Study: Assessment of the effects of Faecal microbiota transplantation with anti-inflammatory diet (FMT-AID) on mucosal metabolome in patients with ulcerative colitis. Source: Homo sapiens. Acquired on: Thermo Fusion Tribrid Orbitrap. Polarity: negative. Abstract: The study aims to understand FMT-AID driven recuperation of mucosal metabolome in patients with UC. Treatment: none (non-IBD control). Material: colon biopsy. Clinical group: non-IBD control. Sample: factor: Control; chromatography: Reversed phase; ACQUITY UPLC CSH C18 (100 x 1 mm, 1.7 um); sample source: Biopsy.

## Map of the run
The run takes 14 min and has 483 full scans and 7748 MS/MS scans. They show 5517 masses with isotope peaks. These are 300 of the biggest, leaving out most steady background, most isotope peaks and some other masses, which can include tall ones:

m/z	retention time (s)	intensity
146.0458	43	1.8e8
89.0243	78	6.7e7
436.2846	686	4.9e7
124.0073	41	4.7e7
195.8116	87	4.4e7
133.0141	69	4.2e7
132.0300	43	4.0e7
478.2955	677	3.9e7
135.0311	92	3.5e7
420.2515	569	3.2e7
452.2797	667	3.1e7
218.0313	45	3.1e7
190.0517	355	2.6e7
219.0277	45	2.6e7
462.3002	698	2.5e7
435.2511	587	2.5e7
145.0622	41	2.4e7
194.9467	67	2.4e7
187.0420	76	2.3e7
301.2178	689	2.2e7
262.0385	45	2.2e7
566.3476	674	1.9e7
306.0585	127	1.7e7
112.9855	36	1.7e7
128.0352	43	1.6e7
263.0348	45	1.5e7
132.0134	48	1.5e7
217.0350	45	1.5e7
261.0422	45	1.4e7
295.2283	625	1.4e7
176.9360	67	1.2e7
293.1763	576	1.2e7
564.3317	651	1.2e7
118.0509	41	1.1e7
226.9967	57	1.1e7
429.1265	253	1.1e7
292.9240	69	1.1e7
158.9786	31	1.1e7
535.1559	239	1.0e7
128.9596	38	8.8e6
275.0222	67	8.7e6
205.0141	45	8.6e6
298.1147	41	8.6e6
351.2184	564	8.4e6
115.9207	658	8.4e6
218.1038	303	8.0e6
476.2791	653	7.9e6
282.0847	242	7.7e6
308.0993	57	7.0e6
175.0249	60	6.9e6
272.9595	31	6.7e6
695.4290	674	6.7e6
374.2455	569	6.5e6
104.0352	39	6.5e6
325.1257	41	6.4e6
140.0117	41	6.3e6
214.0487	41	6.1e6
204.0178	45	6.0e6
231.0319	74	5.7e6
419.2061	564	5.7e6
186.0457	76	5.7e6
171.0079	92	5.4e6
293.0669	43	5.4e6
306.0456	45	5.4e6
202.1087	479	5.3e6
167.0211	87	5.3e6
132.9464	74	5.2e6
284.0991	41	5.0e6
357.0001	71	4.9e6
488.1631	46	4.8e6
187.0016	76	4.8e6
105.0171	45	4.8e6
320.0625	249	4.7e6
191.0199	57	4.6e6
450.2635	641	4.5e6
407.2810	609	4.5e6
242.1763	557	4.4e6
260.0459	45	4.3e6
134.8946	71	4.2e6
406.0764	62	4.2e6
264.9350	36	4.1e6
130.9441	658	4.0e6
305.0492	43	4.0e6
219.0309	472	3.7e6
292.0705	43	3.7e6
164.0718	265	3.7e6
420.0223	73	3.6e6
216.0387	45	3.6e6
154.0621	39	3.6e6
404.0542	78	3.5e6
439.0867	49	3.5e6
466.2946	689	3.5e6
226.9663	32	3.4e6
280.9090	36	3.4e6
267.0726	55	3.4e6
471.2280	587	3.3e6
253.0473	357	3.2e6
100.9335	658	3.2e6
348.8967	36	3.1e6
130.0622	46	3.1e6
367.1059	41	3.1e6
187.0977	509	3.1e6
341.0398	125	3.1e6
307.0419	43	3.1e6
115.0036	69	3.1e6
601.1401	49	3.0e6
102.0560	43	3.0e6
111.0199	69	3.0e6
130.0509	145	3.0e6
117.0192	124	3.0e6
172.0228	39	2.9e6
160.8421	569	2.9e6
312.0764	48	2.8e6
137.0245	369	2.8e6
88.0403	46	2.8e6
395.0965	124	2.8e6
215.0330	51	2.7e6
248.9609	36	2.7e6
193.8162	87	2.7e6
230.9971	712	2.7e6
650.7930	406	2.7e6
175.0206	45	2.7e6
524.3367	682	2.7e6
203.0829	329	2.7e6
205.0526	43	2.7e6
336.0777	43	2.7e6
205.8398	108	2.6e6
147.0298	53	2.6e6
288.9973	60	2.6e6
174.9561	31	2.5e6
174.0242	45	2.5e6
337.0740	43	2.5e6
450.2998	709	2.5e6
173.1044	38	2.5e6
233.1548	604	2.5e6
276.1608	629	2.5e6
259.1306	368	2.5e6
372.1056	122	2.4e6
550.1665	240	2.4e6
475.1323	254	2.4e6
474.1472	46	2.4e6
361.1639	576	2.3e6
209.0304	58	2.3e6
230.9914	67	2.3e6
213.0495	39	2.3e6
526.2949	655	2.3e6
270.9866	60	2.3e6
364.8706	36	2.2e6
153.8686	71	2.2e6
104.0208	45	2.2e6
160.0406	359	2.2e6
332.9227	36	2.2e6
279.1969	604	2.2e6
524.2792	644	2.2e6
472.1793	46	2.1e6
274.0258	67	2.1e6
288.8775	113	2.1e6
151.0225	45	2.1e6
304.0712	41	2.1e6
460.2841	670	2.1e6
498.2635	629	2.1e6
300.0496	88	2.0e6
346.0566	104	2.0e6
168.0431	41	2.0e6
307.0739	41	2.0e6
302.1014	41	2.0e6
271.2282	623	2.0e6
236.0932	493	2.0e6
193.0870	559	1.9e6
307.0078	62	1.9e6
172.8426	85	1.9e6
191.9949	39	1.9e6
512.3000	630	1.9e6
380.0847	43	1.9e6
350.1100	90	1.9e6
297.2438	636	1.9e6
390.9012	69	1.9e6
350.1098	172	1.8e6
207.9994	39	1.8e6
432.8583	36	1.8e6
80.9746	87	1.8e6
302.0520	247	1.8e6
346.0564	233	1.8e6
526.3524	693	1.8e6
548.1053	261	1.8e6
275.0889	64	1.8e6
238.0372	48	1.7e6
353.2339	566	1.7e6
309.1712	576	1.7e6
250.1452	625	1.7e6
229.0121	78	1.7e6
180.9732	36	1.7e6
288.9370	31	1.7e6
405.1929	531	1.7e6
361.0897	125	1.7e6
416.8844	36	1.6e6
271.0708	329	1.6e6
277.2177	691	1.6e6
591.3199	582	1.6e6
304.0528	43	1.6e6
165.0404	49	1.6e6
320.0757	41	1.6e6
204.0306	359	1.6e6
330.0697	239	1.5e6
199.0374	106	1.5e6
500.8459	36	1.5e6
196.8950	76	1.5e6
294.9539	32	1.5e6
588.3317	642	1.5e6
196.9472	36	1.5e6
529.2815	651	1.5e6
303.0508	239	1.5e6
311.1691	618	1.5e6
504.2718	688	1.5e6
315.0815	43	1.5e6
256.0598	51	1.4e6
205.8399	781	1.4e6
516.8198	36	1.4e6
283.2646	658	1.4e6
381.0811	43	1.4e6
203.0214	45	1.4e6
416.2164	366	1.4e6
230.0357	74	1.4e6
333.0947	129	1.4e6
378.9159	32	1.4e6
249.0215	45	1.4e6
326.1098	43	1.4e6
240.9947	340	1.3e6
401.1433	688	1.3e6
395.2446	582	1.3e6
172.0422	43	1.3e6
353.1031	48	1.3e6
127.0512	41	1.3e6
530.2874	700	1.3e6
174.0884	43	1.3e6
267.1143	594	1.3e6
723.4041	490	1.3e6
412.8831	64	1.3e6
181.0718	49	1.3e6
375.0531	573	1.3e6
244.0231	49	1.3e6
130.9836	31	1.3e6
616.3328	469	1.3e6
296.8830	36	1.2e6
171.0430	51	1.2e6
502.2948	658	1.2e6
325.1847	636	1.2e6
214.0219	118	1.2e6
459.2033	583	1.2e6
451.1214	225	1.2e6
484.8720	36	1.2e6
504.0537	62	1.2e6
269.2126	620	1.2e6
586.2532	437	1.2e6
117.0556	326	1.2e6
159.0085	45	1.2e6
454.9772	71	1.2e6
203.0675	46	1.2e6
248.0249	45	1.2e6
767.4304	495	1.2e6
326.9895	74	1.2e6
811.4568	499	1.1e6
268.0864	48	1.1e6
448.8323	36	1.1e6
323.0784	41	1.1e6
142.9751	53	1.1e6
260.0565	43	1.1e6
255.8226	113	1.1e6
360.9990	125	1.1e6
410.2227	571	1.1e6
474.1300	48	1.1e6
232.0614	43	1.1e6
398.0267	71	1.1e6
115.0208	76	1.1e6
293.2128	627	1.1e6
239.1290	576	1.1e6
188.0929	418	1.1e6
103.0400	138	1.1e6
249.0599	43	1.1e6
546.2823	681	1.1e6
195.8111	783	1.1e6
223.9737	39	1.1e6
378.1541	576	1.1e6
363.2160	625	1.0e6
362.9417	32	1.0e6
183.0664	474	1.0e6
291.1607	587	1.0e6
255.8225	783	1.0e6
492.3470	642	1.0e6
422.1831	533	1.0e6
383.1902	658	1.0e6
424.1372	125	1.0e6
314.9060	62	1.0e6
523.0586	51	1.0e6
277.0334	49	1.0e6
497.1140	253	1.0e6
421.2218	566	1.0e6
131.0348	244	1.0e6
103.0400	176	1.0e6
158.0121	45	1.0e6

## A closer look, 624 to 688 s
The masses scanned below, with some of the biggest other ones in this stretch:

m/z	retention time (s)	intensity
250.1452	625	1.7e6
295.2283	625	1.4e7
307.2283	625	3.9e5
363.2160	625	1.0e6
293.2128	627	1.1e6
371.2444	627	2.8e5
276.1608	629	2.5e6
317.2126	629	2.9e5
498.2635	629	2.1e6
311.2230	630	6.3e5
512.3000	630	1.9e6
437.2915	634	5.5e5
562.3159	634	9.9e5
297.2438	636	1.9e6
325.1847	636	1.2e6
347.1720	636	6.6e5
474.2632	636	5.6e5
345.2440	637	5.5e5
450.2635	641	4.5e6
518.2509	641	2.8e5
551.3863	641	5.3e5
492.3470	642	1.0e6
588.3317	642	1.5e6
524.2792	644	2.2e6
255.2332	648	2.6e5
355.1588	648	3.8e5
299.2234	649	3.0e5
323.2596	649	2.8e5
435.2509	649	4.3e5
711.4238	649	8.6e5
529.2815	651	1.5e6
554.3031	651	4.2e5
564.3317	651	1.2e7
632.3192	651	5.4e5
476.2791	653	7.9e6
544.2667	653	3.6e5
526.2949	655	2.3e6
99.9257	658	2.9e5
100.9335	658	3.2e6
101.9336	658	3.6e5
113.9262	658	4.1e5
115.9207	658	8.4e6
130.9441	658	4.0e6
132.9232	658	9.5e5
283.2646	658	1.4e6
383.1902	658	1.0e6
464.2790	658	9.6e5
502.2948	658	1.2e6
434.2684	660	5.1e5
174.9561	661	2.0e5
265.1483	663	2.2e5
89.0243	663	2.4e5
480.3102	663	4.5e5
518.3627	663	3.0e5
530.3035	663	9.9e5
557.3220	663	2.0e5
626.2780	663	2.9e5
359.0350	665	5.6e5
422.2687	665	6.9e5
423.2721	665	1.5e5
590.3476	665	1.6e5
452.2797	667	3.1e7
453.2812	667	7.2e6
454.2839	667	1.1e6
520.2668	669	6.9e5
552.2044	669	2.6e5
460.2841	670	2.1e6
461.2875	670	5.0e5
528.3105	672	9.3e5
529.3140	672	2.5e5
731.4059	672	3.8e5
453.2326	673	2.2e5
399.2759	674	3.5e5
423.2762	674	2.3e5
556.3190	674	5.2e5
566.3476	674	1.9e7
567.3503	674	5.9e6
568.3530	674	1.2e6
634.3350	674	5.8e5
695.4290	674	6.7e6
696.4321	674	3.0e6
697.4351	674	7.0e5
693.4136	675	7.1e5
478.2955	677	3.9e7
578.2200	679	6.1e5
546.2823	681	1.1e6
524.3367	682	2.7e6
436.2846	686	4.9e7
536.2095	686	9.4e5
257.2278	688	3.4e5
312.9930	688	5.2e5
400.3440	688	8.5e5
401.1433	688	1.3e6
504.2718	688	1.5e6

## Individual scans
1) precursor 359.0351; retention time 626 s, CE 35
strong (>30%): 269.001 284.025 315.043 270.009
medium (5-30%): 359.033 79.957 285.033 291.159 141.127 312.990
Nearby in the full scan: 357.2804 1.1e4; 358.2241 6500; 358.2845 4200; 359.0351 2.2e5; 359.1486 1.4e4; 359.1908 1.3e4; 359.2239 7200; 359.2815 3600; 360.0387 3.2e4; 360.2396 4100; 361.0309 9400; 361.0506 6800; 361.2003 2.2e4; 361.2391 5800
Neutral losses: CO2 to 315.043, C2H2O3 to 285.033. Tentative formulas, best first: C16H11N2O6S-, score 0.81. The first would be C16H12N2O6S as [M-H]-. Assuming C16H11N2O6S-: assigned product ions: 315.043 C15H11N2O4S-, 285.033 C14H9N2O3S-. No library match.

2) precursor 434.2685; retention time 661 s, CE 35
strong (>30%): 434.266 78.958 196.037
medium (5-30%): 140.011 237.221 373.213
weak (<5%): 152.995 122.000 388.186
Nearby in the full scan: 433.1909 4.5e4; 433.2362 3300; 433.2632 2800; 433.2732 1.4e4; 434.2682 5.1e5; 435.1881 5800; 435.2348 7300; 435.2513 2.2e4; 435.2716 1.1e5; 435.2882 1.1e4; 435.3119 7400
Ion formula C21H41NO6P-; adduct and structure open. Class: Glycerophospholipids.
Peaks:
434.266: C21H41NO6P- precursor
373.213: C19H34O5P- (loss of C2H7NO)
237.221: C16H29O- (loss of C5H12NO5P)
196.037: C5H11NO5P-
152.995: C3H6O5P-
140.011: C2H7NO4P-
122.000: C2H5NO3P-
78.958: O3P-

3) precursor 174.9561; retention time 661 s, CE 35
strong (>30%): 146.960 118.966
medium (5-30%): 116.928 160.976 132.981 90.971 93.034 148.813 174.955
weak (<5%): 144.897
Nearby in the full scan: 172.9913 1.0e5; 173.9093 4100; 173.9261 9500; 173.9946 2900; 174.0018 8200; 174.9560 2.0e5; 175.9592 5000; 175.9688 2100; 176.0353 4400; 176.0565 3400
Probably not a sample metabolite as such: calcium adduct ion, CaC3H3O6-.

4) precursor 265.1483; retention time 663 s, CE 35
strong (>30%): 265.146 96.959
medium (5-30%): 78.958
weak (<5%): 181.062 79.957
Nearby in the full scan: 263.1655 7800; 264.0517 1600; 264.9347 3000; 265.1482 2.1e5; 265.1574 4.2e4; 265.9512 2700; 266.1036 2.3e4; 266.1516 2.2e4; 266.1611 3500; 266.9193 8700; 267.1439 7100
Likely Dodecyl sulfate, CCCCCCCCCCCCOS(=O)(=O)O or a close isomer (C12H26O4S, [M-H]-). Class: Organic sulfuric acids and derivatives.
Peaks:
265.146: C12H25O4S- precursor
96.959: HO4S- (loss of C12H24)

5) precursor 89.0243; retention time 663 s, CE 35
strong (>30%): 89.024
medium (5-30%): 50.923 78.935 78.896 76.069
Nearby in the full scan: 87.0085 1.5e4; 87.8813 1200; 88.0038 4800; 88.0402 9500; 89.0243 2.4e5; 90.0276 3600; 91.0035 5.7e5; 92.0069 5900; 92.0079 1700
Ion formula C3H5O3-; adduct and structure open. This scan alone may not settle the call.

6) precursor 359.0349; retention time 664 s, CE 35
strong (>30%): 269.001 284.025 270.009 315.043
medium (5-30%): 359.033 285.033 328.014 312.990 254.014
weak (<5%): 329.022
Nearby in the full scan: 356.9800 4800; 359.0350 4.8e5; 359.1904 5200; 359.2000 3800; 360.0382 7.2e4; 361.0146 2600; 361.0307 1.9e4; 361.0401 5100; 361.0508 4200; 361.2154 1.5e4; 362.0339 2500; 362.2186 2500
Formula only (level 4): C16H12N2O6S, [M-H]-.
Peaks:
359.033: C16H11N2O6S- precursor
315.043: C15H11N2O4S- (loss of CO2)
285.033: C14H9N2O3S- (loss of C2H2O3)
284.025: C14H8N2O3S-•

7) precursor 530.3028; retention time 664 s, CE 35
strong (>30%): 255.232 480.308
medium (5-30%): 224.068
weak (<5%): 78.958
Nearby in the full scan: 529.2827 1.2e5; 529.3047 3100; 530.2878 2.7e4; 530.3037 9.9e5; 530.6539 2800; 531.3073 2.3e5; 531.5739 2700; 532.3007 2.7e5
Probably LPC 16:0, C24H50NO7P, as [M+Cl]-.
Peaks:
255.232: C16H31O2-

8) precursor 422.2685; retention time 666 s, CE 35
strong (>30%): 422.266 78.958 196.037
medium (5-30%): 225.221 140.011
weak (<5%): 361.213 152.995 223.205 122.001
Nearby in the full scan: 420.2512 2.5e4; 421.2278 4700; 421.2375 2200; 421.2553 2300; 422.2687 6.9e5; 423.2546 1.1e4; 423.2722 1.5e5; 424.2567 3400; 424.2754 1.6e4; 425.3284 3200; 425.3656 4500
Ion formula C20H41NO6P-; adduct and structure open. Class: Glycerophospholipids.
Peaks:
422.266: C20H41NO6P- precursor
361.213: C18H34O5P- (loss of C2H7NO)
225.221: C15H29O- (loss of C5H12NO5P)
223.205: C15H27O- (loss of C5H14NO5P)
196.037: C5H11NO5P-
152.995: C3H6O5P-
140.011: C2H7NO4P-
122.001: C2H5NO3P-
78.958: O3P-

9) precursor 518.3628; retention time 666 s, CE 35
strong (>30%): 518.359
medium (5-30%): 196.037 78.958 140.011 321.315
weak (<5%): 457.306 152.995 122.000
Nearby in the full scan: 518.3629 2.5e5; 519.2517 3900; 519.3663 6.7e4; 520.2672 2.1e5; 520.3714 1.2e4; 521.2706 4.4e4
Ion formula C27H53NO6P-; adduct and structure open. Class: Glycerophospholipids.
Peaks:
518.359: C27H53NO6P- precursor
457.306: C25H46O5P- (loss of C2H7NO)
321.315: C22H41O- (loss of C5H12NO5P)
196.037: C5H11NO5P-
152.995: C3H6O5P-
140.011: C2H7NO4P-
122.000: C2H5NO3P-
78.958: O3P-

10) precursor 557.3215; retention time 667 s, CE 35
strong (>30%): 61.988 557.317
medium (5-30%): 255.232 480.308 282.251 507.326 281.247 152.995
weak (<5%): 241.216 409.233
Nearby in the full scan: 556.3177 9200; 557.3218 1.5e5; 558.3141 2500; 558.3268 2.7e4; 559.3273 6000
Elutes with scan 7, and the two masses fit one molecule, C24H50NO7P, as [M+Cl]- there and [M+NO3]- here. From this scan alone: Ion formula C26H52ClNO7P-; adduct and structure open. Class: Glycerophospholipids. What was isolated is the M+1 isotope of that ion.

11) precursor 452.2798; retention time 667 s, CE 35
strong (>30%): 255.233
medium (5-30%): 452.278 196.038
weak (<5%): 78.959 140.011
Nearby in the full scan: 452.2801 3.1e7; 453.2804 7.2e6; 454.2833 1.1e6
lysophosphatidylethanolamine; LPE 16:0; C21H44NO7P; [M-H]-.
Peaks:
452.278: C21H43NO7P- precursor
196.038: C5H11NO5P-

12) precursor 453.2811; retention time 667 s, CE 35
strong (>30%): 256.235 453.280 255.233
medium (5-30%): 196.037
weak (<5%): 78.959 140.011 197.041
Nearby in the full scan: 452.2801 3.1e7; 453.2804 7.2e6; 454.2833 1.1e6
Ion formula C21H43NO7P-; adduct and structure open. What was isolated is the M+1 isotope of that ion.

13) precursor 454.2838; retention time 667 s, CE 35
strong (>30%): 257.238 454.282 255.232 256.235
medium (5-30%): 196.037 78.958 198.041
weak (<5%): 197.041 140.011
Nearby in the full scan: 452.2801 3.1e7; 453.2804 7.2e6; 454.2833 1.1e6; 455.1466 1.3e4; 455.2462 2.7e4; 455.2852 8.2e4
A weak lead: LPE 16:0, C21H44NO7P, [M-H]-. What was isolated is the M+2 isotope of that ion.

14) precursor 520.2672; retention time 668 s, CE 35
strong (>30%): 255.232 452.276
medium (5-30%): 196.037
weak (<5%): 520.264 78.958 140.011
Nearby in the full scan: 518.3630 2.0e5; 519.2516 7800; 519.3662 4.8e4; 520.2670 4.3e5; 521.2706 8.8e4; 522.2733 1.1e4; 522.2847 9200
Comes out with scan 11, and together they fit one molecule, C21H44NO7P, as [M-H]- there and [M-H+HCOONa]- here. A weak lead: LPE 16:0, C21H44NO7P, [M-H+HCOONa]-. This ion alone may not settle the call.
Peaks:
520.264: C22H44NNaO9P- precursor
452.276: C21H43NO7P- (loss of CHNaO2)
255.232: C16H31O2-

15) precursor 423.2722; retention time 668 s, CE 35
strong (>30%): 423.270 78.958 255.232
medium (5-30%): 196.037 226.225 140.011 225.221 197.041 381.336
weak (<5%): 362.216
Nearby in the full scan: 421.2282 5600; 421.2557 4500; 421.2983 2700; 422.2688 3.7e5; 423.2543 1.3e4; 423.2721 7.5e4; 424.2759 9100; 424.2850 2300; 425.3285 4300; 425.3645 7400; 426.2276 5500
Ion formula C20H41NO6P-; adduct and structure open. Class: Glycerophospholipids. What was isolated is the M+1 isotope of that ion.

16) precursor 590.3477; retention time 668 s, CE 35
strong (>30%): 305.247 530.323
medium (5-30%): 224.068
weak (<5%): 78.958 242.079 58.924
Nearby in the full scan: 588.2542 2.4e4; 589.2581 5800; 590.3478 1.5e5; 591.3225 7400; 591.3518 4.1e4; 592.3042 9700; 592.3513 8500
lysophosphatidylcholine; LPC 20:3; C28H52NO7P; [M+HCOO]-. The chain is known only by its carbons and double bonds.
Peaks:
530.323: C27H49NO7P- (loss of C2H4O2)
305.247: C20H33O2-
224.068: C7H15NO5P-

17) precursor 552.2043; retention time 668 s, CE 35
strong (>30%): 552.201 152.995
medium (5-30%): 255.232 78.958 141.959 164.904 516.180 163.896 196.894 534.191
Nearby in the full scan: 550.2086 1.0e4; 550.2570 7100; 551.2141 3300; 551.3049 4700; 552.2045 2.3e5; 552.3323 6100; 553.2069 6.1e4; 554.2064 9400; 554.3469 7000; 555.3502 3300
Neutral losses: H2O to 534.191, 2 H2O to 516.180. Tentative formulas, best first: C23H39NO10PS-, score 0.12. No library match.

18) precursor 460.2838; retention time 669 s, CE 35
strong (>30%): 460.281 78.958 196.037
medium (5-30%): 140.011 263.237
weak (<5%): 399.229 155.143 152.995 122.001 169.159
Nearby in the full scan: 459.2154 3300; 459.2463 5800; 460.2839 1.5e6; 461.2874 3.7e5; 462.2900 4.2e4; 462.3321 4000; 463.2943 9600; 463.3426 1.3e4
A weak lead: LPE O-18:3, C23H44NO6P, [M-H]-.
Peaks:
460.281: C23H43NO6P- precursor
399.229: C21H36O5P- (loss of C2H7NO)
263.237: C18H31O- (loss of C5H12NO5P)
196.037: C5H11NO5P-
155.143: C10H19O-
152.995: C3H6O5P-
140.011: C2H7NO4P-
122.001: C2H5NO3P-
78.958: O3P-

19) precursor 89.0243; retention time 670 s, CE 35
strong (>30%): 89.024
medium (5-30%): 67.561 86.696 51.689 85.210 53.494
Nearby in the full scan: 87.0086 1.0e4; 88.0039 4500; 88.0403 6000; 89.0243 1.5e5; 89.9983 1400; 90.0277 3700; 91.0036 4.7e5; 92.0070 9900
Ion formula C3H5O3-; adduct and structure open. This scan alone may not settle the call.

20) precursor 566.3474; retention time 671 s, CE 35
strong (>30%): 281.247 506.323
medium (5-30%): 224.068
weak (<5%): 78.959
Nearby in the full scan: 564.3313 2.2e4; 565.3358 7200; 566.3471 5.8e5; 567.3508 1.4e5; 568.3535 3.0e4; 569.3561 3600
Level 3: LPC 18:1 | C26H52NO7P | [M+HCOO]-.
Peaks:
506.323: C25H49NO7P- (loss of C2H4O2)
281.247: C18H33O2-
224.068: C7H15NO5P-

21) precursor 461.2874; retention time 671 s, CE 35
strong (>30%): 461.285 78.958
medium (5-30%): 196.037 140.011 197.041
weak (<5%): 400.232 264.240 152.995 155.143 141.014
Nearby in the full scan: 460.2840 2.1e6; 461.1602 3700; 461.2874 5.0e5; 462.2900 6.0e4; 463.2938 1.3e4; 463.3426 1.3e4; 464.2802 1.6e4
A weak lead: LPE O-18:3, C23H44NO6P, [M-H]-. What was isolated is the M+1 isotope of that ion.

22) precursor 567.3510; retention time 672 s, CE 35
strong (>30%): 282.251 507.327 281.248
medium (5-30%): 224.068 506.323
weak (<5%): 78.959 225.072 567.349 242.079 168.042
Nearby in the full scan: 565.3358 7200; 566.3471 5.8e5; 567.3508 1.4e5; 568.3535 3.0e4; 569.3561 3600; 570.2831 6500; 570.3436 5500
Ion formula C27H53NO9P-; adduct and structure open. What was isolated is the M+1 isotope of that ion.

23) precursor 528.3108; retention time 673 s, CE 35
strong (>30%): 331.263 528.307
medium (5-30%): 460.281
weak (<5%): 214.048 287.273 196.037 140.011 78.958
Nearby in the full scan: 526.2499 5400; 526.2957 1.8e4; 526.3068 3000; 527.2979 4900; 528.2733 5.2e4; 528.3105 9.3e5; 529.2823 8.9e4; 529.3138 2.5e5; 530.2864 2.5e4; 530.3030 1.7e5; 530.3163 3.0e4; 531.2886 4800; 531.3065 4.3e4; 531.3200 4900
lysophosphatidylethanolamine; LPE 22:4; C27H48NO7P; [M-H]-. The chain is known only by its carbons and double bonds.
Peaks:
528.307: C27H47NO7P- precursor
460.281: C23H43NO6P- (loss of C4H4O)
331.263: C22H35O2- (loss of C5H12NO5P)
214.048: C5H13NO6P-

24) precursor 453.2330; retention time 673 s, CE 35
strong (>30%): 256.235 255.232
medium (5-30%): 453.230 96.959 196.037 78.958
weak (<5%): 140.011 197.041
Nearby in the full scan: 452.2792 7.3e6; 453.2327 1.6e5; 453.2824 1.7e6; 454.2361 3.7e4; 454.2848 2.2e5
Likely formula C24H38O6S ([M-H]-, ion C24H37O6S-). Much of the strong signal is not assigned to this ion. The spectrum may be mixed.

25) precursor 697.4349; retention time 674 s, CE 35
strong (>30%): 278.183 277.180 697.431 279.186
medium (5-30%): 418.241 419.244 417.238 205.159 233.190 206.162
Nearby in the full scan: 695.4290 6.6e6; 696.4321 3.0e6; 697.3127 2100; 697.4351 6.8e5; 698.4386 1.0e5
Best ion formula, uncertain: C40H59N2O8-. What was isolated is the M+2 isotope of that ion.

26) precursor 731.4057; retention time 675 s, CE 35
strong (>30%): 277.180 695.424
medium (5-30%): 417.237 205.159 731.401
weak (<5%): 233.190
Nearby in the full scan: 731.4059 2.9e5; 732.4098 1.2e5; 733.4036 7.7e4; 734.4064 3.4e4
Likely Antioxidant 697, CC(C)(C)c1cc(CCC(=O)OCCNC(=O)C(=O)NCCOC(=O)CCc2cc(C(C)(C)C)c(O)c(C(C)(C)C)c2)cc(C(C)(C)C)c1O or a close isomer (C40H60N2O8, [M+Cl]-). Class: Carboxylic acids and derivatives.
Chance of each structure for C40H60N2O8 [M+Cl]-:
Antioxidant 697, CC(C)(C)c1cc(CCC(=O)OCCNC(=O)C(=O)NCCOC(=O)CCc2cc(C(C)(C)C)c(O)c(C(C)(C)C)c2)cc(C(C)(C)C)c1O, p=0.50
CC(C)(C)c1cc(CCC(=O)OCCN(CCOC(=O)CCc2cc(C(C)(C)C)c(O)c(C(C)(C)C)c2)C(=O)C(N)=O)cc(C(C)(C)C)c1O, p=0.05
CC(C)(C)c1cc(CCC(=O)OCCNC(=O)NC(=O)CCOC(=O)CCc2cc(C(C)(C)C)c(O)c(C(C)(C)C)c2)cc(C(C)(C)C)c1O, p=0.04
CC(NC(=O)C(=O)NC(C)OC(=O)CCc1cc(C(C)(C)C)c(O)c(C(C)(C)C)c1)OC(=O)CCc1cc(C(C)(C)C)c(O)c(C(C)(C)C)c1, p=0.04
CC(C)(C)c1cc(O)cc(C(C)(C)C)c1CCC(=O)OCCNC(=O)C(=O)NCCOC(=O)CCc1c(C(C)(C)C)cc(O)cc1C(C)(C)C, p=0.03
something else, p=0.34
Peaks:
731.401: C40H60ClN2O8- precursor
695.424: C40H59N2O8- (loss of HCl)
277.180: C17H25O3-
233.190: C16H25O-
205.159: C14H21O-

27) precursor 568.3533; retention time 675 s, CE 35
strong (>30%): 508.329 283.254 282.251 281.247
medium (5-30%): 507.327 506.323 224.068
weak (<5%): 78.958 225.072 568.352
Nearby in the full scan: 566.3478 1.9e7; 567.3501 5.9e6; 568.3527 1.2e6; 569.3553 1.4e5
Best ion formula, uncertain: C27H53NO9P-. What was isolated is the M+2 isotope of that ion.

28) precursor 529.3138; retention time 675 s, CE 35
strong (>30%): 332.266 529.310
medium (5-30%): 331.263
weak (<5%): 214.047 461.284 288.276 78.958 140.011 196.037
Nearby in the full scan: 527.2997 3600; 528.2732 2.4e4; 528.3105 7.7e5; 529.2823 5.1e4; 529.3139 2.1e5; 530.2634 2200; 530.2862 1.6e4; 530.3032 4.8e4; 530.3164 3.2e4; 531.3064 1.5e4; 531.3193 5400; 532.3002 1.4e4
Best ion formula, uncertain: C27H47NO7P-. What was isolated is the M+1 isotope of that ion.

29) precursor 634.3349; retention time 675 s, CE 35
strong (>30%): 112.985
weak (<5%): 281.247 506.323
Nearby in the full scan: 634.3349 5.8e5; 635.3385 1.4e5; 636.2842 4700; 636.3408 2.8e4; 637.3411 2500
Elutes with scan 20, and the two masses fit one molecule, C26H52NO7P, as [M+HCOO]- there and [M+HCOO+HCOONa]- here. That would make the ion C28H54NNaO11P-.
Peaks:
281.247: C18H33O2-
112.985: C2H2NaO4-

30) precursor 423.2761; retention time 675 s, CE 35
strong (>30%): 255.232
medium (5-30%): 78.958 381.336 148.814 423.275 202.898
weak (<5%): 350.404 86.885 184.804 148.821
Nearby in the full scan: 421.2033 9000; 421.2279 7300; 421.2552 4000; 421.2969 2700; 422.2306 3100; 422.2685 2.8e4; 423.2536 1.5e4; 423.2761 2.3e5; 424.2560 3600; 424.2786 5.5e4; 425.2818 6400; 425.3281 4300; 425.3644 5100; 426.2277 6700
Best ion formula, uncertain: C24H39O6-.
Peaks:
423.275: C24H39O6- precursor
255.232: C16H31O2- (loss of C8H8O4)

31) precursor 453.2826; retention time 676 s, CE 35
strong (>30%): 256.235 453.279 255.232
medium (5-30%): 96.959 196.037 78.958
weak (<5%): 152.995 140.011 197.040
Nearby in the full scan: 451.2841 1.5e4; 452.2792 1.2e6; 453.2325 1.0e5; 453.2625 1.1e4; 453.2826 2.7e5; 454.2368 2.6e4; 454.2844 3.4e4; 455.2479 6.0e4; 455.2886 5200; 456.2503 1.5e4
Ion formula C21H43NO7P-; adduct and structure open. What was isolated is the M+1 isotope of that ion.

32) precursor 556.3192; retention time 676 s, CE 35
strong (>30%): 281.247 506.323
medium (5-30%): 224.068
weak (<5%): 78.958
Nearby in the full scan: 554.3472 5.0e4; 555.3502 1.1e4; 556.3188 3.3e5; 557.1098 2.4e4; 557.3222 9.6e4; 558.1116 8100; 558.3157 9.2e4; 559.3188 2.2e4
Appears at about the same time as scan 20, and the two masses fit one molecule, C26H52NO7P, as [M+HCOO]- there and [M+Cl]- here. A weak lead: LPC 18:1, C26H52NO7P, [M+Cl]-.
Peaks:
281.247: C18H33O2-

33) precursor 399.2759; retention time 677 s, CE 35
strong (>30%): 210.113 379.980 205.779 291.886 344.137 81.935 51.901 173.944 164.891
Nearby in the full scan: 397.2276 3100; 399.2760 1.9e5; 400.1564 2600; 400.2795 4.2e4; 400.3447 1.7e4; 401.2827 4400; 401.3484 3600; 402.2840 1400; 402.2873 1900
Best ion formula, uncertain: C22H39O6-. Much of the strong signal is not assigned to this ion.

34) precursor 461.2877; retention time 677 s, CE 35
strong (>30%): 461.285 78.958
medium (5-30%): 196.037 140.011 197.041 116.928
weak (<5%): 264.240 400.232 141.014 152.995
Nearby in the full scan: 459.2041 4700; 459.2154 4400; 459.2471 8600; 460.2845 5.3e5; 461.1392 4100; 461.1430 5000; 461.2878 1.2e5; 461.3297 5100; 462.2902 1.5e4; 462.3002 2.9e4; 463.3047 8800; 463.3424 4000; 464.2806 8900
A weak lead: LPE O-18:3, C23H44NO6P, [M-H]-. What was isolated is the M+1 isotope of that ion.

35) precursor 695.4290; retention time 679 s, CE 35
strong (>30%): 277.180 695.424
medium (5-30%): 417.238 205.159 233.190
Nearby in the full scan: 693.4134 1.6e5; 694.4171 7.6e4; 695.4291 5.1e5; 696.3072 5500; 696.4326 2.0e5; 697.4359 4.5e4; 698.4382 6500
Appears at about the same time as scan 26, and together they fit one molecule, C40H60N2O8, as [M+Cl]- there and [M-H]- here. [M-H]- of C40H60N2O8, probably Antioxidant 697, CC(C)(C)c1cc(CCC(=O)OCCNC(=O)C(=O)NCCOC(=O)CCc2cc(C(C)(C)C)c(O)c(C(C)(C)C)c2)cc(C(C)(C)C)c1O. Class: Carboxylic acids and derivatives.
Chance of each structure for C40H60N2O8 [M-H]-:
Antioxidant 697, CC(C)(C)c1cc(CCC(=O)OCCNC(=O)C(=O)NCCOC(=O)CCc2cc(C(C)(C)C)c(O)c(C(C)(C)C)c2)cc(C(C)(C)C)c1O, p=0.79
something else, p=0.21
Peaks:
695.424: C40H59N2O8- precursor
417.238: C23H33N2O5-
277.180: C17H25O3-
233.190: C16H25O-
205.159: C14H21O-

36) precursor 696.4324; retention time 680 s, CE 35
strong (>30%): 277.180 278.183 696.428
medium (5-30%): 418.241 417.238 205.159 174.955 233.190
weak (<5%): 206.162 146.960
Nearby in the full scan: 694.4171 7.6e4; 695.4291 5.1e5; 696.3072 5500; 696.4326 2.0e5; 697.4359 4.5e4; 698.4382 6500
[M-H]- of C40H60N2O8, probably Antioxidant 697, CC(C)(C)c1cc(CCC(=O)OCCNC(=O)C(=O)NCCOC(=O)CCc2cc(C(C)(C)C)c(O)c(C(C)(C)C)c2)cc(C(C)(C)C)c1O. Class: Carboxylic acids and derivatives. What was isolated is the M+1 isotope of that ion.

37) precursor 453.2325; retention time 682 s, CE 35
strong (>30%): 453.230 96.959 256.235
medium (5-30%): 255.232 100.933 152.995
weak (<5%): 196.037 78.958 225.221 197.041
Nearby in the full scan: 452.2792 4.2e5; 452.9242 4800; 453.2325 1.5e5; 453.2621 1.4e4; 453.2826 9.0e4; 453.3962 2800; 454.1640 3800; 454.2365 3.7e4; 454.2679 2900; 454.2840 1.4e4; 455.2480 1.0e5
Likely formula C24H38O6S ([M-H]-, ion C24H37O6S-).
Chance of each structure for C24H38O6S [M-H]-:
CC(=O)CC(C)C1CCC2C3CC(O)C4CC(OS(=O)(=O)O)CCC4(C)C3=CCC12C, p=0.12
CC(C=CC(=O)O)C1CCC2C3CCC4CC(OS(=O)(=O)O)CCC4(C)C3CCC12C (in silico), p=0.09
CC(CCC(=O)O)C1CCC2C3C4CC5CC(CCC5(C)C3CCC12C)OS(=O)(=O)O4, p=0.07
something else, p=0.72
Peaks:
453.230: C24H37O6S- precursor
255.232: C16H31O2- (loss of C8H6O4S)
96.959: HO4S-

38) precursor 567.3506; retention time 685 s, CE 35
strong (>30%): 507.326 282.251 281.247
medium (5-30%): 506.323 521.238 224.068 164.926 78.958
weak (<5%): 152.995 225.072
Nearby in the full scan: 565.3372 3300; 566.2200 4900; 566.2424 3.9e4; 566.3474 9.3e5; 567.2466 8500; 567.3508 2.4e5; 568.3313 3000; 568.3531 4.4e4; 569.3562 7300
Ion formula C27H53NO9P-; adduct and structure open. What was isolated is the M+1 isotope of that ion.

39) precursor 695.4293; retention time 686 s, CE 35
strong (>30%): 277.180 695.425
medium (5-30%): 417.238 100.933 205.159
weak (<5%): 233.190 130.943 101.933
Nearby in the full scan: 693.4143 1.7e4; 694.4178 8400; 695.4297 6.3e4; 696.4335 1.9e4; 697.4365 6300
Elutes with scan 26, and the two masses fit one molecule, C40H60N2O8, as [M+Cl]- there and [M-H]- here. [M-H]- of C40H60N2O8, probably Antioxidant 697, CC(C)(C)c1cc(CCC(=O)OCCNC(=O)C(=O)NCCOC(=O)CCc2cc(C(C)(C)C)c(O)c(C(C)(C)C)c2)cc(C(C)(C)C)c1O. Class: Carboxylic acids and derivatives.
Chance of each structure for C40H60N2O8 [M-H]-:
Antioxidant 697, CC(C)(C)c1cc(CCC(=O)OCCNC(=O)C(=O)NCCOC(=O)CCc2cc(C(C)(C)C)c(O)c(C(C)(C)C)c2)cc(C(C)(C)C)c1O, p=0.77
something else, p=0.23
Peaks:
695.425: C40H59N2O8- precursor
417.238: C23H33N2O5-
277.180: C17H25O3-
205.159: C14H21O-

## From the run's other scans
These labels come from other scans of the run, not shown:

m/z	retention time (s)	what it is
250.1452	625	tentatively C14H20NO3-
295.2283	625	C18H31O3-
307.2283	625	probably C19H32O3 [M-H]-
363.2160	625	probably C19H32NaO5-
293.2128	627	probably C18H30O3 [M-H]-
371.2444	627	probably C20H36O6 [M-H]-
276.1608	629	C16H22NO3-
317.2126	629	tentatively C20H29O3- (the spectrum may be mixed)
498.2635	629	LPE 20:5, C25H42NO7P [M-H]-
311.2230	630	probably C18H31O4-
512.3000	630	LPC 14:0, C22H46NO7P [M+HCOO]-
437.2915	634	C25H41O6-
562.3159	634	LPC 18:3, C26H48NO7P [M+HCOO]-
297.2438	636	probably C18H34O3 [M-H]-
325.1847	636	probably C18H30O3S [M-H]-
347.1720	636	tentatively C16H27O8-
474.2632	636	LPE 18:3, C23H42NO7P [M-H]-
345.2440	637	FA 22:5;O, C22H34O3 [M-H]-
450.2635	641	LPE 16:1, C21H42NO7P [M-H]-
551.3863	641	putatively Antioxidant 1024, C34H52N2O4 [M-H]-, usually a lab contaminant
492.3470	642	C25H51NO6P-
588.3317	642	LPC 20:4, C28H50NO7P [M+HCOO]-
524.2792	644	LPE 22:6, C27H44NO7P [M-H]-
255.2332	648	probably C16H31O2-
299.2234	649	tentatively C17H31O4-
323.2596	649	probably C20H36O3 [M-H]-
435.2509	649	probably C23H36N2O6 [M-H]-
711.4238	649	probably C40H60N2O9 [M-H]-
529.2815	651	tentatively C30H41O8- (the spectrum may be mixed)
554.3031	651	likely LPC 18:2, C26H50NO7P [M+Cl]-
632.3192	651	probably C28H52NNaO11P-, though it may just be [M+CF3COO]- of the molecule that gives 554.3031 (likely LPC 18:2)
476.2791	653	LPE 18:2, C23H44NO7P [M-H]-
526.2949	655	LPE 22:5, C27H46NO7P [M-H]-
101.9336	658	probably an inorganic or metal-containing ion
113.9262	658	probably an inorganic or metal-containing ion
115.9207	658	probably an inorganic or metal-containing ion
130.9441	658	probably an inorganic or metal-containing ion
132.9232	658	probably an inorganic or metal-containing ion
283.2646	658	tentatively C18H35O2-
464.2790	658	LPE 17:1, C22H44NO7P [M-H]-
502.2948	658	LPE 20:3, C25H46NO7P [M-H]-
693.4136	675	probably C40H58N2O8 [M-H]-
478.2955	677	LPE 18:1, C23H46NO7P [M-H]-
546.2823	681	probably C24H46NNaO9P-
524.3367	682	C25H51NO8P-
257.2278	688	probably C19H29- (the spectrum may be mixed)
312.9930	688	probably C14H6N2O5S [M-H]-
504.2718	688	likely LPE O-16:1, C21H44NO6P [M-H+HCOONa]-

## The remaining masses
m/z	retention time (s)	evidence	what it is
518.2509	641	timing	probably [M-H+HCOONa]- of the molecule that gives 450.2635 (LPE 16:1)
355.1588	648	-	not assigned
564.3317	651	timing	probably [M+HCOO]- of the molecule that gives 554.3031 (likely LPC 18:2)
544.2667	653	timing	probably [M-H+HCOONa]- of the molecule that gives 476.2791 (LPE 18:2)
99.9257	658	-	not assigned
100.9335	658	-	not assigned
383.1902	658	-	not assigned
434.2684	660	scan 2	C21H41NO6P-
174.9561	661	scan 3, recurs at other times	probably a calcium adduct ion (perhaps background, or a peak's tail)
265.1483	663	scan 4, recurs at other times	likely Dodecyl sulfate or an isomer, C12H26O4S [M-H]-, usually a lab contaminant (perhaps background, or a peak's tail)
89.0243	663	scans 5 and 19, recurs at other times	probably C3H5O3- (perhaps background, or a peak's tail)
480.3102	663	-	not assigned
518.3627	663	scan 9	C27H53NO6P-
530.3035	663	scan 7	likely LPC 16:0, C24H50NO7P [M+Cl]-
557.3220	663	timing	probably [M+NO3]- of the molecule that gives 530.3035 (likely LPC 16:0)
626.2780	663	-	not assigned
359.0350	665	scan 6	probably C16H12N2O6S [M-H]-
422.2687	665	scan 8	C20H41NO6P-
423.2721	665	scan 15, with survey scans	probably an isotope peak of 422.2687
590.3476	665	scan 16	LPC 20:3, C28H52NO7P [M+HCOO]-
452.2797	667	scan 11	LPE 16:0, C21H44NO7P [M-H]-
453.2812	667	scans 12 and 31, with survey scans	probably an isotope peak of 452.2797
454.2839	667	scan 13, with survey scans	probably an isotope peak of 452.2797
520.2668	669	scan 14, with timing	probably [M-H+HCOONa]- of the molecule that gives 452.2797 (LPE 16:0)
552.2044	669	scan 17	not assigned
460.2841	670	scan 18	tentatively LPE O-18:3, C23H44NO6P [M-H]-
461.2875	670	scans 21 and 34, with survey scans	probably an isotope peak of 460.2841
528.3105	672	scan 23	LPE 22:4, C27H48NO7P [M-H]-
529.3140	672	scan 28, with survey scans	probably an isotope peak of 528.3105
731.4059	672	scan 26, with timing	probably [M+Cl]- of the molecule that gives 695.4290 (likely Antioxidant 697), usually a lab contaminant
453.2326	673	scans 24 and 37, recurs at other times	probably C24H38O6S [M-H]- (the spectrum may be mixed) (perhaps background, or a peak's tail)
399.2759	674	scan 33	tentatively C22H39O6- (the spectrum may be mixed)
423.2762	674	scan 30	tentatively C24H39O6-
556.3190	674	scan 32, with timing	probably [M+Cl]- of the molecule that gives 566.3476 (LPC 18:1)
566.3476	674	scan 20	LPC 18:1, C26H52NO7P [M+HCOO]-
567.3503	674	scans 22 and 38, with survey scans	probably an isotope peak of 566.3476
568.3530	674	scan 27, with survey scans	probably an isotope peak of 566.3476
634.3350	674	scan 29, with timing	probably [M+HCOO+HCOONa]- of the molecule that gives 566.3476 (LPC 18:1)
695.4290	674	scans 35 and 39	likely Antioxidant 697, C40H60N2O8 [M-H]-, usually a lab contaminant
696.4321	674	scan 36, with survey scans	probably an isotope peak of 695.4290
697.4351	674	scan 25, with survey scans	probably an isotope peak of 695.4290
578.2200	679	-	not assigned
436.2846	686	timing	probably [M-H]- of the molecule that gives 504.2718 (likely LPE O-16:1)
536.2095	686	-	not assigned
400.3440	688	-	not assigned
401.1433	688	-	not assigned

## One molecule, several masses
- At 641 s, 2 masses probably come from one molecule, LPE 16:1 (C21H42NO7P): 450.2635 [M-H]- and 518.2509 [M-H+HCOONa]-.
- At 651 s, 2 masses probably come from one molecule, likely LPC 18:2 (C26H50NO7P): 554.3031 [M+Cl]- and 564.3317 [M+HCOO]-.
- At 653 s, 2 masses probably come from one molecule, LPE 18:2 (C23H44NO7P): 476.2791 [M-H]- and 544.2667 [M-H+HCOONa]-.
- At 663 s, 2 masses probably come from one molecule, likely LPC 16:0 (C24H50NO7P): 530.3035 [M+Cl]- and 557.3220 [M+NO3]-.
- At 667 s, 2 masses probably come from one molecule, LPE 16:0 (C21H44NO7P): 452.2797 [M-H]- and 520.2668 [M-H+HCOONa]-.
- At 674 s, 3 masses probably come from one molecule, LPC 18:1 (C26H52NO7P): 566.3476 [M+HCOO]-, 556.3190 [M+Cl]- and 634.3350 [M+HCOO+HCOONa]-.
- At 674 s, 2 masses probably come from one molecule, likely Antioxidant 697 (C40H60N2O8), usually a lab contaminant: 695.4290 [M-H]- and 731.4059 [M+Cl]-.
- At 688 s, 2 masses probably come from one molecule, likely LPE O-16:1 (C21H44NO6P): 504.2718 [M-H+HCOONa]- and 436.2846 [M-H]-.